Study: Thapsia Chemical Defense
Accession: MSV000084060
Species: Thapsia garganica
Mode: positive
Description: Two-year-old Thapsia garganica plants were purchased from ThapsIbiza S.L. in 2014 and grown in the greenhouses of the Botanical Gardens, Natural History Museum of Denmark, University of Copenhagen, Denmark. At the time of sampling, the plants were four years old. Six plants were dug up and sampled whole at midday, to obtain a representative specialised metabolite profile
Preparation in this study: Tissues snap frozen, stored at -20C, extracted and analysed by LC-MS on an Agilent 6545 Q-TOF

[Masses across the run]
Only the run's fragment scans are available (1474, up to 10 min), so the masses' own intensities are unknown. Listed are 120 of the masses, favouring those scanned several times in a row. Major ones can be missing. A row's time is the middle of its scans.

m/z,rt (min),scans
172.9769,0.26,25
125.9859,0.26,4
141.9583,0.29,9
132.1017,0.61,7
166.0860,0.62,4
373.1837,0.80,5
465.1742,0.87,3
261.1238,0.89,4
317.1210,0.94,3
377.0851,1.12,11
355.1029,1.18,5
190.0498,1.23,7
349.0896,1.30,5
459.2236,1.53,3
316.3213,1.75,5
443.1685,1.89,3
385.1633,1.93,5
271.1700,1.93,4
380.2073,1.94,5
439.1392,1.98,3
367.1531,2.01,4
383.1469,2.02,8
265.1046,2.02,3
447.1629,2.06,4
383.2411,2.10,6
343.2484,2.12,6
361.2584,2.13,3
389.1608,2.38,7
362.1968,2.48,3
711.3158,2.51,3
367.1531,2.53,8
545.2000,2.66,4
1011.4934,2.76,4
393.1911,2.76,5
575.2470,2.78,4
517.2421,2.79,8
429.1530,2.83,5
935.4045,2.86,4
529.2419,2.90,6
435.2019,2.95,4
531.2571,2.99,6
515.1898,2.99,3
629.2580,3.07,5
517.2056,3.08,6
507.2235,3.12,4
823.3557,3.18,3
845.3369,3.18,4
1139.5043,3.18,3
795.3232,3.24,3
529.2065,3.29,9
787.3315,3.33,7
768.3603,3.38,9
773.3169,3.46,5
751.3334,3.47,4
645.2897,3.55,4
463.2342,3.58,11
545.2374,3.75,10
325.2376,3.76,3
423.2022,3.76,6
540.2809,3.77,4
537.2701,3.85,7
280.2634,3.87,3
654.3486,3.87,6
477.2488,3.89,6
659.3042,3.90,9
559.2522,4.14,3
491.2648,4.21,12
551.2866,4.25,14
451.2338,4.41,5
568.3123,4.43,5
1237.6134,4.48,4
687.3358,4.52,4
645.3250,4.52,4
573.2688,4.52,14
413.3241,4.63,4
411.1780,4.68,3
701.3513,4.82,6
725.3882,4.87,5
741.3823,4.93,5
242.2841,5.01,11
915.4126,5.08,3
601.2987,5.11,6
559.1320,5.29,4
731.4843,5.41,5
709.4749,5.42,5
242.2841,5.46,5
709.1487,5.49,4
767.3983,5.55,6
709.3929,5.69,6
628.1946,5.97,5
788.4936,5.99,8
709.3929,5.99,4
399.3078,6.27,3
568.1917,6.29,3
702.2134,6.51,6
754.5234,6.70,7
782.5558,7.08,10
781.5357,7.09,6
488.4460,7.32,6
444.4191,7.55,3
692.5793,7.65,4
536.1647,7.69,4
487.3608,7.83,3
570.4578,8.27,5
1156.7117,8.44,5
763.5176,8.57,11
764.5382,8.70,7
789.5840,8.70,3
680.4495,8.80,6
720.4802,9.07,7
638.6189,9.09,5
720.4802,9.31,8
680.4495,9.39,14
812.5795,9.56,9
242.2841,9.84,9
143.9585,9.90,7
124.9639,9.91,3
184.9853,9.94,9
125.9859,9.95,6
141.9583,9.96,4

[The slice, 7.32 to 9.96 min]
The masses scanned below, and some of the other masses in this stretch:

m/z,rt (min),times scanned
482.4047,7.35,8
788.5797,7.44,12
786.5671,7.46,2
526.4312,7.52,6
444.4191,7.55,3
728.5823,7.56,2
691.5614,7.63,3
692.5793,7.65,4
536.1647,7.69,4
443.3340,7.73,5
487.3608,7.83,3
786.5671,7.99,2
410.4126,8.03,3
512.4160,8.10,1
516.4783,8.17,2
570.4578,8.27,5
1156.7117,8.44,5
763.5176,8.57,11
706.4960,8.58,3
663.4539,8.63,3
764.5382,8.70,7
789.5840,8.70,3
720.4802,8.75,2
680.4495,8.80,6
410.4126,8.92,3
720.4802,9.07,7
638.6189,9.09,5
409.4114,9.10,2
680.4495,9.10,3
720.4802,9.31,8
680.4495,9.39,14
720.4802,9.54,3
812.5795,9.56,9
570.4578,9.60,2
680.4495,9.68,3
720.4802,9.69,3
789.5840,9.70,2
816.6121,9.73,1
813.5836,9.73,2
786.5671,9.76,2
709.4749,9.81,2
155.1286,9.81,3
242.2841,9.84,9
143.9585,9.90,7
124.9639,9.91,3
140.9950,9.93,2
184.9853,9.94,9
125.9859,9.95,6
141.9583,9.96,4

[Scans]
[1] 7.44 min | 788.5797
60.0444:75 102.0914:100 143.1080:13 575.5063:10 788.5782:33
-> Fragments with one fitting formula: 102.0914 C5H12NO+, 60.0444 C2H6NO+.

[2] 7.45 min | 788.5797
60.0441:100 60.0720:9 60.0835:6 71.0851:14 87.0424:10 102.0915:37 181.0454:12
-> Fragments with one fitting formula: 102.0915 C5H12NO+, 71.0851 C5H11+, 60.0441 C2H6NO+.

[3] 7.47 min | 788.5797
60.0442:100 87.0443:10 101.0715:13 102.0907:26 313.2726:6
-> Fragments with one fitting formula: 101.0715 C4H9N2O+, 87.0443 C4H7O2+, 60.0442 C2H6NO+.

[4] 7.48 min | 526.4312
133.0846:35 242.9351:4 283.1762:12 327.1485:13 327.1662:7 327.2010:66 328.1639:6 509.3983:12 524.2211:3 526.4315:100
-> Ion formula C27H60NO8+; adduct and structure open. This scan alone may not settle the call.

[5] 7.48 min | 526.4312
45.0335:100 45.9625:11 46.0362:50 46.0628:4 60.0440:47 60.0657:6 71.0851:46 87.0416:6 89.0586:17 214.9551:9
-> Tentative composition C27H60NO8+.
Fragment ions:
  45.0335 C2H5O+
  71.0851 C5H11+

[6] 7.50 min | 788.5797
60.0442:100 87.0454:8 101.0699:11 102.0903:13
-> Fragments with one fitting formula: 101.0699 C4H9N2O+, 60.0442 C2H6NO+.

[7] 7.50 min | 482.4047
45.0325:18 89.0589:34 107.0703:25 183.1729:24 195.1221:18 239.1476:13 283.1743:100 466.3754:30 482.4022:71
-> Tentative composition C25H56NO7+. This scan alone may not settle the call.
Fragment ions:
  45.0325 C2H5O+
  107.0703 C4H11O3+
  183.1729 C12H23O+
  195.1221 C8H19O5+
  239.1476 C10H23O6+
  283.1743 C12H27O7+ (C13H29N lost)
  466.3754 C24H52NO7+ (CH4 lost)
  482.4022 precursor

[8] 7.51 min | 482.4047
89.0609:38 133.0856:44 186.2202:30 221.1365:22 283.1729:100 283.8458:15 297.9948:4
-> Ion formula C25H56NO7+; adduct and structure open. Likely class: Organooxygen compounds. This scan alone may not settle the call.
Fragment ions:
  186.2202 C12H28N+
  283.1729 C12H27O7+ (C13H29N lost)

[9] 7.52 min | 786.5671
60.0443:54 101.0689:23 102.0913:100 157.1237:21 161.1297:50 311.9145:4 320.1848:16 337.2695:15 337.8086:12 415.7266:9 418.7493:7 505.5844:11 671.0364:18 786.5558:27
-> Fragments with one fitting formula: 102.0913 C5H12NO+, 60.0443 C2H6NO+.

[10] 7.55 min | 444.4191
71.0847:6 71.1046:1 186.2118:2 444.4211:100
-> Tentative composition C30H54NO+.
Fragment ions:
  71.0847 C5H11+
  444.4211 precursor
Ranked candidates for C30H53NO [M+H]+:
  2,2-dimethyl-N-(4-octadecylphenyl)butanamide, CCCCCCCCCCCCCCCCCCc1ccc(NC(=O)C(C)(C)CC)cc1, p=0.07
  N-(3,4-dimethylphenyl)docosanamide, CCCCCCCCCCCCCCCCCCCCCC(=O)Nc1ccc(C)c(C)c1, p=0.03
  none of these, p=0.90

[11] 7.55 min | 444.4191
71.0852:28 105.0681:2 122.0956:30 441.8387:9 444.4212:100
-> Ion formula C30H54NO+; adduct and structure open.
Fragment ions:
  71.0852 C5H11+
  122.0956 C8H12N+
  444.4212 precursor
Ranked candidates for C30H53NO [M+H]+:
  N-(2-phenylethyl)docosanamide, CCCCCCCCCCCCCCCCCCCCCC(=O)NCCc1ccccc1 (in silico), p=0.09
  N-(3,4-dimethylphenyl)docosanamide, CCCCCCCCCCCCCCCCCCCCCC(=O)Nc1ccc(C)c(C)c1, p=0.05
  N-(2,6-dimethylphenyl)docosanamide, CCCCCCCCCCCCCCCCCCCCCC(=O)Nc1c(C)cccc1C, p=0.04
  none of these, p=0.82

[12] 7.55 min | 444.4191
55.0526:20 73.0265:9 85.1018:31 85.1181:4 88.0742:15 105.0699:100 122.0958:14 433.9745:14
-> Likely formula C30H53NO ([M+H]+, ion C30H54NO+).
Fragment ions:
  85.1018 C6H13+
  105.0699 C8H9+
  122.0958 C8H12N+

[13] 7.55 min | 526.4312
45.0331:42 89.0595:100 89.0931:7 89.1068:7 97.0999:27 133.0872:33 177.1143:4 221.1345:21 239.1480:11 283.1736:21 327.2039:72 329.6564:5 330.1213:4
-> Likely formula C27H56O8 ([M+NH4]+, ion C27H60NO8+). This scan alone may not settle the call.
Fragment ions:
  45.0331 C2H5O+
  239.1480 C10H23O6+
  283.1736 C12H27O7+
Ranked candidates for C27H56O8 [M+NH4]+:
  CCCCCCCCCCCCCOCCOCCOCCOCCOCCOCCOCCO, p=0.10
  CCCCCCCCCCCC(C)OCCOCCOCCOCCOCCOCCOCCO (in silico), p=0.09
  CC(C)CCCCCCCCCCOCCOCCOCCOCCOCCOCCOCCO, p=0.04
  CCCCC(CCCC)(CCCC)OCCOCCOCCOCCOCCOCCOCCO, p=0.04
  none of these, p=0.73

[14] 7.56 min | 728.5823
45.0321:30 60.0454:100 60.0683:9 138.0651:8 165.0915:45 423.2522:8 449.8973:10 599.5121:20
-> Fragments with one fitting formula: 165.0915 C10H13O2+, 138.0651 C6H8N3O+.

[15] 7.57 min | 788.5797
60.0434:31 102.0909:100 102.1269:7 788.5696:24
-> Fragments with one fitting formula: 102.1269 C6H16N+, 60.0434 C2H6NO+.

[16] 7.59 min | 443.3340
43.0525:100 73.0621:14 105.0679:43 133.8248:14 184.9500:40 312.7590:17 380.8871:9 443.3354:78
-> Tentative composition C23H48NaO6+. This scan alone may not settle the call. Much of the strong signal is not assigned to this ion.

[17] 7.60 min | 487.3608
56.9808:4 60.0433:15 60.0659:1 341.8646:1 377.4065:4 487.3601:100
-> Tentative composition C25H52NaO7+. This scan alone may not settle the call.

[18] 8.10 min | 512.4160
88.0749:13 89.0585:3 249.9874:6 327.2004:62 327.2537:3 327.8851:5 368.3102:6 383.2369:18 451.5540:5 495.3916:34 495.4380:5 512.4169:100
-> Tentative composition C26H58NO8+. This spectrum alone may not be enough to confirm it.
Fragment ions:
  89.0585 C4H9O2+
  327.2004 C14H31O8+ (C12H27N lost)
  512.4169 precursor

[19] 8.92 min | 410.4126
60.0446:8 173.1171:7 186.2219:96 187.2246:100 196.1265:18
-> Fragments with one fitting formula: 173.1171 C9H17O3+, 60.0446 C2H6NO+.

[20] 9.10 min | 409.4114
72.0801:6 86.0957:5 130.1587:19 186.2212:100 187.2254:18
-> Fragments with one fitting formula: 130.1587 C8H20N+, 86.0957 C5H12N+, 72.0801 C4H10N+.

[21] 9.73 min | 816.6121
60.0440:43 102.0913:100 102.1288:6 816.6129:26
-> Fragments with one fitting formula: 102.0913 C5H12NO+, 60.0440 C2H6NO+.

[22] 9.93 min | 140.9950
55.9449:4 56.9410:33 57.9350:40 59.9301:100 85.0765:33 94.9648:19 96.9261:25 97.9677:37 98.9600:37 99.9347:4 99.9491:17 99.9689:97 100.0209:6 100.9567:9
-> Likely inorganic or metal-containing ion.

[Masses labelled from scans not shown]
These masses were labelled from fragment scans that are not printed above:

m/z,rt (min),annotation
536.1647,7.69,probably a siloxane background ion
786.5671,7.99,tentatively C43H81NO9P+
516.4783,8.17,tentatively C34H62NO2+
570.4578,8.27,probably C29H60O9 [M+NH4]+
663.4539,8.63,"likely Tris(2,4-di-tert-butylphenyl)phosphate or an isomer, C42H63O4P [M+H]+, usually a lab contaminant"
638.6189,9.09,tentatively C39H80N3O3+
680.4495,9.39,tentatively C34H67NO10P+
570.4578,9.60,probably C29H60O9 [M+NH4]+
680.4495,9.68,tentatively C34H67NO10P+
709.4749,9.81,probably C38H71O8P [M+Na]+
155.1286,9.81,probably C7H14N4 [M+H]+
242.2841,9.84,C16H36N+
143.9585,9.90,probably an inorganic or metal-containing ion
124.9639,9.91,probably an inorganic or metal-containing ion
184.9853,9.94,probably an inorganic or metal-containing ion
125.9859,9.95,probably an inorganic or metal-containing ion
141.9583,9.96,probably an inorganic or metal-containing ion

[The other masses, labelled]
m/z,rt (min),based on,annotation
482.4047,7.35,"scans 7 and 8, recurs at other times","tentatively C25H56NO7+ (perhaps background, or a peak's tail)"
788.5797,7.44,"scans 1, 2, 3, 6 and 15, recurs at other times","unknown (perhaps background, or a peak's tail)"
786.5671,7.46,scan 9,unknown
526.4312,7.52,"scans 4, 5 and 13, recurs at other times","probably C27H56O8 [M+NH4]+ (perhaps background, or a peak's tail)"
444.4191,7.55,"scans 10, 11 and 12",probably C30H53NO [M+H]+
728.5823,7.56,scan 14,unknown
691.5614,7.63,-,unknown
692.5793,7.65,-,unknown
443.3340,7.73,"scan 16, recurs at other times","tentatively C23H48NaO6+ (the spectrum may be mixed) (perhaps background, or a peak's tail)"
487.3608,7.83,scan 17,tentatively C25H52NaO7+
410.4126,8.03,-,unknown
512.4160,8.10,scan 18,tentatively C26H58NO8+
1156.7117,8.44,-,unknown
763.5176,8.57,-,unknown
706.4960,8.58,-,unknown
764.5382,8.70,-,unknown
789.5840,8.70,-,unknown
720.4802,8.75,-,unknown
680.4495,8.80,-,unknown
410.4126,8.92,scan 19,unknown
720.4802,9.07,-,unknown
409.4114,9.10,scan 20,unknown
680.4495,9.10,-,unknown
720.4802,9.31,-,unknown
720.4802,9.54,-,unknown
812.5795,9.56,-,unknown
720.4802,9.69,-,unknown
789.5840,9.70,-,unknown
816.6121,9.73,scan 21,unknown
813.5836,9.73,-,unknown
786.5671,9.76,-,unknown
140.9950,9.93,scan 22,probably an inorganic or metal-containing ion